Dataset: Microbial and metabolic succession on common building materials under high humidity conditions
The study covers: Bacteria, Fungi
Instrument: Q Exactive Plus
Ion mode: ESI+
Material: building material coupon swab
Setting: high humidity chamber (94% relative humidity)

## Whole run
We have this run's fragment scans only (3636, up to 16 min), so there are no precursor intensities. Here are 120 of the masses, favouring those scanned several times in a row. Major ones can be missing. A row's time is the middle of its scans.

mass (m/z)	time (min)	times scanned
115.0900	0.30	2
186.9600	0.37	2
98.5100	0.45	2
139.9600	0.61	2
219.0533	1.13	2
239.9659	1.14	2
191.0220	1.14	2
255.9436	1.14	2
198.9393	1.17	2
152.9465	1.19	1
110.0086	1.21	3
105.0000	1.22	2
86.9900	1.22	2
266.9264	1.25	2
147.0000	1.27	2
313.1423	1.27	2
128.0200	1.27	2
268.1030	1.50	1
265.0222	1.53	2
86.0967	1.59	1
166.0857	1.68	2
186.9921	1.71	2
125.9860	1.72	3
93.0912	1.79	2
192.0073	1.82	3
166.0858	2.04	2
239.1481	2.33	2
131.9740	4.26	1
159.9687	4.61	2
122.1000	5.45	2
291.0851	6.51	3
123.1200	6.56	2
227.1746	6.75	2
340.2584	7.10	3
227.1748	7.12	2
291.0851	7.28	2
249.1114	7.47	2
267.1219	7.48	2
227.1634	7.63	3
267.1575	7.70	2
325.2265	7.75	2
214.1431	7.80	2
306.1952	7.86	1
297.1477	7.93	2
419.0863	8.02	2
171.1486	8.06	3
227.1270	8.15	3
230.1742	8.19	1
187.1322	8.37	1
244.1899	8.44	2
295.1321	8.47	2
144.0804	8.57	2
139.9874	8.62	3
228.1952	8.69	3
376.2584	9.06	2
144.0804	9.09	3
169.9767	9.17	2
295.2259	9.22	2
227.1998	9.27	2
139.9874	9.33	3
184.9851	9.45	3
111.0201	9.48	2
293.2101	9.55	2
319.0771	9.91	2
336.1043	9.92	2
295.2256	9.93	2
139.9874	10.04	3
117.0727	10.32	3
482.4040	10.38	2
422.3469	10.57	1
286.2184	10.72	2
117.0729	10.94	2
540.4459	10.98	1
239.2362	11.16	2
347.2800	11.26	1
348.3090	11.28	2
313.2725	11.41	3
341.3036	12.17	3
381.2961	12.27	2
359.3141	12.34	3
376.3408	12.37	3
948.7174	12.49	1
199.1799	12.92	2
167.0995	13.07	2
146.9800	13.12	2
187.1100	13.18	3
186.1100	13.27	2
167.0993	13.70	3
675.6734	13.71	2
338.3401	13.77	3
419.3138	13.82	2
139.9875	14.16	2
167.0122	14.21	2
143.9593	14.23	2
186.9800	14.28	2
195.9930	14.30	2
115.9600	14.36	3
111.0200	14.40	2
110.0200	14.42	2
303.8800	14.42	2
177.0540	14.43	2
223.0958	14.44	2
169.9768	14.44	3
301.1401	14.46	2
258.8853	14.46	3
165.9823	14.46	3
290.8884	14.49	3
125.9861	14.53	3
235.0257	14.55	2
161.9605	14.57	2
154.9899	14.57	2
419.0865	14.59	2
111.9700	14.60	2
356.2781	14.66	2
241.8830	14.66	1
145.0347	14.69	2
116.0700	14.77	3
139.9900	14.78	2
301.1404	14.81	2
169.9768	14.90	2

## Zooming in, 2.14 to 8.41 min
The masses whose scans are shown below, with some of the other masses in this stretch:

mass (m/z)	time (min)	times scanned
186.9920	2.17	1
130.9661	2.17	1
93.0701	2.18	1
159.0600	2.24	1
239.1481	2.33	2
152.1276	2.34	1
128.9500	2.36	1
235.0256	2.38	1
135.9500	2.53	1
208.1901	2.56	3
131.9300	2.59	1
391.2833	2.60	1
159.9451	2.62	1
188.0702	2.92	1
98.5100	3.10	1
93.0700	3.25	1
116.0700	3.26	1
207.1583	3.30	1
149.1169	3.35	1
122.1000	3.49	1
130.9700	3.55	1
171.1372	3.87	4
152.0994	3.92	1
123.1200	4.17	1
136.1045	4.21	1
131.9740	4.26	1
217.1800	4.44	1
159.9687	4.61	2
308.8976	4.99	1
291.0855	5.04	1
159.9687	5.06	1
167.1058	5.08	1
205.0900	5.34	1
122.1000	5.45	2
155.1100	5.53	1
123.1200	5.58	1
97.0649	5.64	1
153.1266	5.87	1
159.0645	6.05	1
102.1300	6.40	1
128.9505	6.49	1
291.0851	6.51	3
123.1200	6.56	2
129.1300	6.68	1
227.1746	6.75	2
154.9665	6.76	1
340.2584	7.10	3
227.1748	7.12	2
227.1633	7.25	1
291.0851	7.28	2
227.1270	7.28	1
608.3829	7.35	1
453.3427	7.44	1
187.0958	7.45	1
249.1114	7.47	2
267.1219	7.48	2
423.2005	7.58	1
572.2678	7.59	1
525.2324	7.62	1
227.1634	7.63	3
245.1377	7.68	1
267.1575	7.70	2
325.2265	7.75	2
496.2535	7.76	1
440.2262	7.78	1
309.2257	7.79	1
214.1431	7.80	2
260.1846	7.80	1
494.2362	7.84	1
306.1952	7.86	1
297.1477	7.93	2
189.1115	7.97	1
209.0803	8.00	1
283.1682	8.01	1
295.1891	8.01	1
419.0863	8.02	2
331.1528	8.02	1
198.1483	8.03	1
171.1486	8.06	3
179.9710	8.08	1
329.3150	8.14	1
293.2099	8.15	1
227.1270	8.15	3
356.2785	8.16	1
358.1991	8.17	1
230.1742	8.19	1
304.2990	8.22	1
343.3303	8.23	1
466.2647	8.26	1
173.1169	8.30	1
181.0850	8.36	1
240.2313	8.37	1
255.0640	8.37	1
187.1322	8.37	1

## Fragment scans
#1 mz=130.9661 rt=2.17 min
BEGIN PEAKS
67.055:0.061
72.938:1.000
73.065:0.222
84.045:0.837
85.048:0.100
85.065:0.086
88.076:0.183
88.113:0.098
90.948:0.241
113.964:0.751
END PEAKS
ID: Reads as iron adduct ion (FeC2H5NO2+). Estimated probability 0.97.

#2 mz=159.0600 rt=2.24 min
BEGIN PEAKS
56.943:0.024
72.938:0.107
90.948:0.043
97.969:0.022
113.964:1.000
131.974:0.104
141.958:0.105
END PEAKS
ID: Likely inorganic or metal-containing ion. Estimated probability 0.80.

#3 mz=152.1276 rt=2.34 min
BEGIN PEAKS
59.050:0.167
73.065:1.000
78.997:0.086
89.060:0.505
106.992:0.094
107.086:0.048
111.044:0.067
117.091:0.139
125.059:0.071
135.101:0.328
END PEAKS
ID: Mass differences fit NH3 to 135.101, H2O + NH3 to 117.091. Tentatively 2-(2-Ethoxyethoxy)ethanol, CCOCCOCCO or a related isomer (C6H14O3, [M+NH4]+). Estimated probability 0.51.
Structure candidates for C6H14O3 [M+NH4]+, most likely first:
  2-(2-Ethoxyethoxy)ethanol, CCOCCOCCO, p=0.39
  none of these, p=0.61

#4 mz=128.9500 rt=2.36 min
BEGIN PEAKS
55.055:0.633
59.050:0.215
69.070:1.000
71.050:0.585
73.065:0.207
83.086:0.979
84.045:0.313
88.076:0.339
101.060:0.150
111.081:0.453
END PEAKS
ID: Tentative composition C2H3Cl2O2+. The call may need more than this one scan. Much of the strong signal is not assigned to this ion.

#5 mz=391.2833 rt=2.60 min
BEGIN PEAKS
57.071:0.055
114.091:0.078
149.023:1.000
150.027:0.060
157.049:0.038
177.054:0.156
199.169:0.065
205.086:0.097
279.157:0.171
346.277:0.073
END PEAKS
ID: Ion C24H39O4+, likely [M+H]+ of C24H38O4; structure open. Estimated probability 0.94.

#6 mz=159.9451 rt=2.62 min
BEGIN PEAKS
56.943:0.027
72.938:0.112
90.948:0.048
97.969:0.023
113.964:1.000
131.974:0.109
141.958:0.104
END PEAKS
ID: Likely inorganic or metal-containing ion. Estimated probability 0.80.

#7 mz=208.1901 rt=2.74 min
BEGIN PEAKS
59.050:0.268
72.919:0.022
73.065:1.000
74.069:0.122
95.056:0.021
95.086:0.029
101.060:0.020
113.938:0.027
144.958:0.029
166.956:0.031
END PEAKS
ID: Ion C10H26NO3+, likely [M+NH4]+ of C10H22O3; structure open. Estimated probability 0.91.

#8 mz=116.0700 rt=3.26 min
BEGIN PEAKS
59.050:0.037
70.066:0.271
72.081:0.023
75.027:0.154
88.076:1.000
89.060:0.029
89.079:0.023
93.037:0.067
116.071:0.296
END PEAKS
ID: Mass differences fit CO to 88.076, CH2O2 to 70.066. Ion C5H10NO2+, likely [M+H]+ of C5H9NO2; structure open. Estimated probability 0.87.

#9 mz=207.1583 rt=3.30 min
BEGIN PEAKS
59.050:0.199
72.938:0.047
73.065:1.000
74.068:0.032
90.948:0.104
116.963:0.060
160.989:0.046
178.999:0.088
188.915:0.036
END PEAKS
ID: Ion C10H23O4+, likely [M+H]+ of C10H22O4; structure open. Estimated probability 0.91. Likely class: Organooxygen compounds. A better scan would help confirm this.
Structure candidates for C10H22O4 [M+H]+, most likely first:
  COCC(C)OCC(C)OCC(C)O, p=0.38
  2-[2-(2-methoxypropoxy)propoxy]propan-1-ol, COC(C)COC(C)COC(C)CO, p=0.07
  1-[2-(2-methoxypropoxy)propoxy]propan-2-ol, COC(C)COC(C)COCC(C)O, p=0.03
  1-[2-(1-methoxypropan-2-yloxy)propoxy]propan-2-ol, COCC(C)OC(C)COCC(C)O, p=0.03
  1-[1-(2-methoxypropoxy)propan-2-yloxy]propan-2-ol, COC(C)COCC(C)OCC(C)O, p=0.03
  none of these, p=0.46

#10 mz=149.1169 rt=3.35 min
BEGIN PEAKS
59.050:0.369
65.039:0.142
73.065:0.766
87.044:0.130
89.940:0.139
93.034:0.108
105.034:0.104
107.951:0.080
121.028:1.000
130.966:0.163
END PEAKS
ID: Tentative composition C7H17O3+. The call may need more than this one scan.

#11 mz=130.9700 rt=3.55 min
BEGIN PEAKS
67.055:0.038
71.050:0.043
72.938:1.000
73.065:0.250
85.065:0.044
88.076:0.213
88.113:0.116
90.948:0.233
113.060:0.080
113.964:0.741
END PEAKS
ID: No confident match or formula.

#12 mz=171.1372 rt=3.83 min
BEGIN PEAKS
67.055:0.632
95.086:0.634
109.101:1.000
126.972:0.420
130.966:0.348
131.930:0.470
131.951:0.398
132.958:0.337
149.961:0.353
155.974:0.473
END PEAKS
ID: Ion C10H19O2+, likely [M+H]+ of C10H18O2; structure open. Much of the strong signal is not assigned to this ion.

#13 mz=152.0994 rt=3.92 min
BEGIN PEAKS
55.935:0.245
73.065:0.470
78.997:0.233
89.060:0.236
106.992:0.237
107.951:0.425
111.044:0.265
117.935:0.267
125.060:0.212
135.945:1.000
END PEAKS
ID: Tentative composition C6H15O4+. The selected precursor is its M+1 isotope peak.

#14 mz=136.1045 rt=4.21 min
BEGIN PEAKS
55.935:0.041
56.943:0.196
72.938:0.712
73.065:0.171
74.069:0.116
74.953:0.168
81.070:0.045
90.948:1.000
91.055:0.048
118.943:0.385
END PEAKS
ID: The ion is C6H15O3+. The selected precursor is its M+1 isotope peak.

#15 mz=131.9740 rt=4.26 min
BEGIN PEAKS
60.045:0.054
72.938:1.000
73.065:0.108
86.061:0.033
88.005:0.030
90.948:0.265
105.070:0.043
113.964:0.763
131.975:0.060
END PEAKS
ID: Likely inorganic or metal-containing ion. Estimated probability 0.80.

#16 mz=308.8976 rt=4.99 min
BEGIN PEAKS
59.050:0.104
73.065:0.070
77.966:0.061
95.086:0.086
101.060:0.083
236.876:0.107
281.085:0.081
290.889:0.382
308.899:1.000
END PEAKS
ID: Mass differences fit H2O to 290.889. Small ions: 95.086 C7H11+, 59.050 C3H7O+.

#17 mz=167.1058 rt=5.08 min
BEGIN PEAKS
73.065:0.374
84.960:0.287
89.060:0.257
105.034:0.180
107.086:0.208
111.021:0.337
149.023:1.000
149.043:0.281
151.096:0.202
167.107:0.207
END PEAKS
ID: Mass differences fit C2H4O2 to 107.086, C6H6 to 89.060. Ion C10H15O2+, likely [M+H]+ of C10H14O2; structure open. Much of the strong signal is not assigned to this ion.

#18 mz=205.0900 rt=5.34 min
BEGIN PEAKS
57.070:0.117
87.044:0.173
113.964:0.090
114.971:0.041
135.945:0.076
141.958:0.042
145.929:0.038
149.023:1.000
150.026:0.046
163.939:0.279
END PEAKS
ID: Small ions: 87.044 C4H7O2+, 57.070 C4H9+.

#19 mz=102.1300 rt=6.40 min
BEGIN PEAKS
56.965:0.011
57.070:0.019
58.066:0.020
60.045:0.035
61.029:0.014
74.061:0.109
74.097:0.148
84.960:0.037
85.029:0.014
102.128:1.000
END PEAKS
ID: Ion C6H16N+, likely [M+H]+ of C6H15N; structure open. Estimated probability 0.89.
Structure candidates for C6H15N [M+H]+, most likely first:
  Triethylamine, CCN(CC)CC, p=0.14
  hexylamine, CCCCCCN, p=0.09
  methanidyl(pentan-2-yl)azanium, [CH2-][NH2+]C(C)CCC, p=0.06
  none of these, p=0.71

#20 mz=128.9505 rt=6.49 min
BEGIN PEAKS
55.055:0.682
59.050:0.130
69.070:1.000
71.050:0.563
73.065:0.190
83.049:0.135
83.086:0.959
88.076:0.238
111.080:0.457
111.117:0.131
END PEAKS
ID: Unassigned.

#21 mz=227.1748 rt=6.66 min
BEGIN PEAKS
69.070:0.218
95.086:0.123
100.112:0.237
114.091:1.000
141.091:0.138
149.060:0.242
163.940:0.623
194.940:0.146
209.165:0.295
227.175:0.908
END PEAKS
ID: The ion is C12H23N2O2+. Estimated probability 0.93.

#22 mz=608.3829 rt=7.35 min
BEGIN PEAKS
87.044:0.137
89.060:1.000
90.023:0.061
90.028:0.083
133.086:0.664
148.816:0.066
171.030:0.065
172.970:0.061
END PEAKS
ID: HO-PEG13-OH, OCCOCCOCCOCCOCCOCCOCCOCCOCCOCCOCCOCCOCCO; C26H54O14, [M+NH4]+. No standard was run. Estimated probability 0.94.
Structure candidates for C26H54O14 [M+NH4]+, most likely first:
  HO-PEG13-OH, OCCOCCOCCOCCOCCOCCOCCOCCOCCOCCOCCOCCOCCO, p=0.94
  none of these, p=0.06

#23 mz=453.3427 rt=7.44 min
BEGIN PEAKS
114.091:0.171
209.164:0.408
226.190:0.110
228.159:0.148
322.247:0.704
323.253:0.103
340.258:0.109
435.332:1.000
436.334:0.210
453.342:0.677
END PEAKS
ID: The ion is C24H45N4O4+. Estimated probability 0.98.

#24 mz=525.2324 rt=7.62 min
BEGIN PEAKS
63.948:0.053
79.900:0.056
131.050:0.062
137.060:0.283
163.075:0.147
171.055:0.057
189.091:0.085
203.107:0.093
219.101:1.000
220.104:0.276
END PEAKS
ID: The ion is C26H37O11+. Estimated probability 1.00.

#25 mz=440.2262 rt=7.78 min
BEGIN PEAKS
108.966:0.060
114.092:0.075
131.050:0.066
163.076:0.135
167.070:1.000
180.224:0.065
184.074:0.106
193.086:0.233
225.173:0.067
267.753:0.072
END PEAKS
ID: Ion C22H34NO8+, likely [M+NH4]+ of C22H30O8; structure open. Estimated probability 0.94.
Structure candidates for C22H30O8 [M+NH4]+, most likely first:
  5,5'-Dimethoxysecoisolariciresinol, COc1cc(CC(CO)C(CO)Cc2cc(OC)c(O)c(OC)c2)cc(OC)c1O, p=0.34
  COc1cc(CC(O)C(O)CC(O)CCc2cc(OC)c(O)c(OC)c2)ccc1O, p=0.05
  none of these, p=0.61

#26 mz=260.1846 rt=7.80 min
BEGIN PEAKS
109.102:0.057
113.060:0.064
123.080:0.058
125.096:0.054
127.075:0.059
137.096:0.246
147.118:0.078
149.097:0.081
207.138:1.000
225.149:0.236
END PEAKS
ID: Ion C13H26NO4+, likely [M+NH4]+ of C13H22O4; structure open. Estimated probability 0.95.

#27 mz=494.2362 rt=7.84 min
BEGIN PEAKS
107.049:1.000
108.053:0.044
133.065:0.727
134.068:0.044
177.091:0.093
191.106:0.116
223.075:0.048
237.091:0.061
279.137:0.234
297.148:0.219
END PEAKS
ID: Ion C25H36NO9+, likely [M+NH4]+ of C25H32O9; structure open. Estimated probability 0.99.

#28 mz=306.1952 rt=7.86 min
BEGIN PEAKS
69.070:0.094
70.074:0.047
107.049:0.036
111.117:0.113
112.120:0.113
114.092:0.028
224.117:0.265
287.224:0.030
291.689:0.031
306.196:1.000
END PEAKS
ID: Small ions: 111.117 C8H15+, 69.070 C5H9+.

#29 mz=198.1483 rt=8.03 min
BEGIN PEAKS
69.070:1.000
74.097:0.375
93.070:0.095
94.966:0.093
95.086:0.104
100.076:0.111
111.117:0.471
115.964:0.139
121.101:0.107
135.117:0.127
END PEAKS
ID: Tentative composition C11H20NO2+. Estimated probability 0.80.

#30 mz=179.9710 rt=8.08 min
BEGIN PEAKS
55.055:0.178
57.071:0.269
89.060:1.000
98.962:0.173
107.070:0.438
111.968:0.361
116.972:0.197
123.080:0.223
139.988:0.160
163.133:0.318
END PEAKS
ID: Unassigned.

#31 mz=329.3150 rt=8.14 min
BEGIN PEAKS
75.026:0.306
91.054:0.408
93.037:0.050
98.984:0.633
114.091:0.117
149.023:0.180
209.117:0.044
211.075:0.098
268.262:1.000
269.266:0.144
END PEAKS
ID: Ion C19H41N2O2+, likely [M+H]+ of C19H40N2O2; structure open. Estimated probability 0.77.
Structure candidates for C19H40N2O2 [M+H]+, most likely first:
  N,N-dimethyl-3-(tetradecanoylamino)propan-1-amine oxide, CCCCCCCCCCCCCC(=O)NCCC[N+](C)(C)[O-], p=0.44
  none of these, p=0.56

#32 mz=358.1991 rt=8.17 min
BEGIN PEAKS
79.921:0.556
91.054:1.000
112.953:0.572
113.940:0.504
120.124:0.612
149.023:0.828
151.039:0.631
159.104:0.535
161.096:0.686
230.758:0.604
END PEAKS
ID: Tentative composition C21H28NO4+. A better scan would help confirm this.

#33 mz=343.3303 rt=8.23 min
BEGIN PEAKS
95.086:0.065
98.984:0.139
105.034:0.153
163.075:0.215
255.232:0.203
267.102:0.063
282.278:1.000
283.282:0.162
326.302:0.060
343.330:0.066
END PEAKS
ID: Ion C20H43N2O2+, likely [M+H]+ of C20H42N2O2; structure open. Estimated probability 0.83.

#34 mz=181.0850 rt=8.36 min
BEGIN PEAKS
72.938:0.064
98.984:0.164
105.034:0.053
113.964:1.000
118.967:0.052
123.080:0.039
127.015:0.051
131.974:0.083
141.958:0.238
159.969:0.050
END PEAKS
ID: The ion is C10H13O3+. Much of the strong signal is not assigned to this ion.

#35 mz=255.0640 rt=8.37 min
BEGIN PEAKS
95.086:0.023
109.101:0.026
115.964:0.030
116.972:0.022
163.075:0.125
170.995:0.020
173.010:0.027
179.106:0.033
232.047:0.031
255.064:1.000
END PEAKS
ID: Small ions: 95.086 C7H11+. Formula candidates: C10H12ClN4O2+ 0.33.

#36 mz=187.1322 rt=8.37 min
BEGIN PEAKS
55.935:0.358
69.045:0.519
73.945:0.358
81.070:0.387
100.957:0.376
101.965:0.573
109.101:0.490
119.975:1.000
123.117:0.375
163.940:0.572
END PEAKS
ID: Mass differences fit CH2O2 + H2O to 123.117. Ion C10H19O3+, likely [M+H]+ of C10H18O3; structure open. Much of the strong signal is not assigned to this ion.

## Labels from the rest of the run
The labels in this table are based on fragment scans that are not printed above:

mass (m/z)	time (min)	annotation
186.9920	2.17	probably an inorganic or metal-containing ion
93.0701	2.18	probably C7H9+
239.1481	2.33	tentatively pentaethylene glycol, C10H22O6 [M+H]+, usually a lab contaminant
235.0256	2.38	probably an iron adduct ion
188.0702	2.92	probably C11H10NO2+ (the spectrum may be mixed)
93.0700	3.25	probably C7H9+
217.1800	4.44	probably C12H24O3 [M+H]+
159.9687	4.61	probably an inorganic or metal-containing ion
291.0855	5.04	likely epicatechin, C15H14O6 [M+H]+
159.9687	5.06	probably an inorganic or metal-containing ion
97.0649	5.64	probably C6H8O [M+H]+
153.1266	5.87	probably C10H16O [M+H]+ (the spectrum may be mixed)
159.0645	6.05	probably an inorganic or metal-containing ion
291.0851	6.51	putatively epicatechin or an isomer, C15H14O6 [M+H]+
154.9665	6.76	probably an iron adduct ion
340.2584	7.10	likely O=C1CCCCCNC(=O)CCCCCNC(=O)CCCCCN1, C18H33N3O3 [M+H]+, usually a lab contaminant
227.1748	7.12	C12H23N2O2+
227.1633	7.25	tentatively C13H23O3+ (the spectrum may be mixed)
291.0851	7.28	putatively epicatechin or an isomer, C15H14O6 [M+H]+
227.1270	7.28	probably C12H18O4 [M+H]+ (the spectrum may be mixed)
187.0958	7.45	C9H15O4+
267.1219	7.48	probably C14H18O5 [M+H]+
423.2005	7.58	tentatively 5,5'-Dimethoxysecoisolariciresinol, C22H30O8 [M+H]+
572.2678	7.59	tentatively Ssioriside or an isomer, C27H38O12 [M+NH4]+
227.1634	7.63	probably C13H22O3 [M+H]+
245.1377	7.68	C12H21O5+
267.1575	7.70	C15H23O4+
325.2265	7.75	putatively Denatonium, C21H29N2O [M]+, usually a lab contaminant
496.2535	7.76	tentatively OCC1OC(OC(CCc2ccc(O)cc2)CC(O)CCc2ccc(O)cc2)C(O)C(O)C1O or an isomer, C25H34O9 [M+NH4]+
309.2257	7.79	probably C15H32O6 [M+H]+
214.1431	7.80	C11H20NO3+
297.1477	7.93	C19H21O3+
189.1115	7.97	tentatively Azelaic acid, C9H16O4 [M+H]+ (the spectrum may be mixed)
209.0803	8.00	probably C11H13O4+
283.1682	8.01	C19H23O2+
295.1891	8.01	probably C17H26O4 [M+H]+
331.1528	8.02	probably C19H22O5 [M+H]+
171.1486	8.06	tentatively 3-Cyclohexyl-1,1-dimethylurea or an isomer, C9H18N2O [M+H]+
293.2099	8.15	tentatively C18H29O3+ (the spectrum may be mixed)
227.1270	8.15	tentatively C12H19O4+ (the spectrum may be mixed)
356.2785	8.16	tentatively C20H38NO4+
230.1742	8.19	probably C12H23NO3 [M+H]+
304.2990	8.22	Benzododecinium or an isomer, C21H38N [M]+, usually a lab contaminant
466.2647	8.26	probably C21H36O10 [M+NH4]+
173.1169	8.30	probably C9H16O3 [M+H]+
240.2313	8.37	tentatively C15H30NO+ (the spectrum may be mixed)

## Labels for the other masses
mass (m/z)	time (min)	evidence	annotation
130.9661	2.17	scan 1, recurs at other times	probably an iron adduct ion (perhaps background, or a peak's tail)
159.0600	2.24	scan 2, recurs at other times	probably an inorganic or metal-containing ion (perhaps background, or a peak's tail)
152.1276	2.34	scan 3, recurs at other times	tentatively 2-(2-Ethoxyethoxy)ethanol or an isomer, C6H14O3 [M+NH4]+, usually a lab contaminant (perhaps background, or a peak's tail)
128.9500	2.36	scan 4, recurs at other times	tentatively C2H3Cl2O2+ (the spectrum may be mixed) (perhaps background, or a peak's tail)
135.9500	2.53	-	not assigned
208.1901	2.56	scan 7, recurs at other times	probably C10H22O3 [M+NH4]+ (perhaps background, or a peak's tail)
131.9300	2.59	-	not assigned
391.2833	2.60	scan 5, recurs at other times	probably C24H38O4 [M+H]+ (perhaps background, or a peak's tail)
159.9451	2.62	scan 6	probably an inorganic or metal-containing ion
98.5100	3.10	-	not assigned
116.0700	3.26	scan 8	probably C5H9NO2 [M+H]+
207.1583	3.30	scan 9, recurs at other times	probably C10H22O4 [M+H]+ (perhaps background, or a peak's tail)
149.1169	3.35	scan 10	tentatively C7H17O3+
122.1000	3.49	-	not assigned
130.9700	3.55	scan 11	not assigned
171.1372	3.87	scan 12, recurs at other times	probably C10H18O2 [M+H]+ (the spectrum may be mixed) (perhaps background, or a peak's tail)
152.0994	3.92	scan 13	perhaps an isotope peak of C6H15O4+
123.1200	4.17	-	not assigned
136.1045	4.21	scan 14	perhaps an isotope peak of C6H15O3+
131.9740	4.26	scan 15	probably an inorganic or metal-containing ion
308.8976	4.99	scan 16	not assigned
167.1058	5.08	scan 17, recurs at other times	probably C10H14O2 [M+H]+ (the spectrum may be mixed) (perhaps background, or a peak's tail)
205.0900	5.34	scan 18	not assigned
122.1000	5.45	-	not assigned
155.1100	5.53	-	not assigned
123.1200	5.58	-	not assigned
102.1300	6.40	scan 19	probably C6H15N [M+H]+
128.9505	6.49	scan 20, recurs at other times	not assigned (perhaps background, or a peak's tail)
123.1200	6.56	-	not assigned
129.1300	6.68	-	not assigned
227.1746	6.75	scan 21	C12H23N2O2+
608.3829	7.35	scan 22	HO-PEG13-OH, C26H54O14 [M+NH4]+, usually a lab contaminant
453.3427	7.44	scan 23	C24H45N4O4+
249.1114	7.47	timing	probably [M+H-H2O]+ of the molecule that gives 267.1219 (C14H18O5)
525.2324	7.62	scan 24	C26H37O11+
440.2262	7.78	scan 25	probably C22H30O8 [M+NH4]+
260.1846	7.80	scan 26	probably C13H22O4 [M+NH4]+
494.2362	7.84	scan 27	probably C25H32O9 [M+NH4]+
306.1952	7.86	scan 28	not assigned
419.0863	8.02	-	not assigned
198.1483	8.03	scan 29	tentatively C11H20NO2+
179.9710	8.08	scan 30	not assigned
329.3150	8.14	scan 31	probably C19H40N2O2 [M+H]+
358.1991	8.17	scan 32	tentatively C21H28NO4+
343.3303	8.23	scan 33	probably C20H42N2O2 [M+H]+
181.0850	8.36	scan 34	probably C10H13O3+ (the spectrum may be mixed)
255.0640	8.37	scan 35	not assigned
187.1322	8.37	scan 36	probably C10H18O3 [M+H]+ (the spectrum may be mixed)

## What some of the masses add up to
- At 7.48 min, 2 masses probably come from one molecule, C14H18O5: 267.1219 [M+H]+ and 249.1114 [M+H-H2O]+.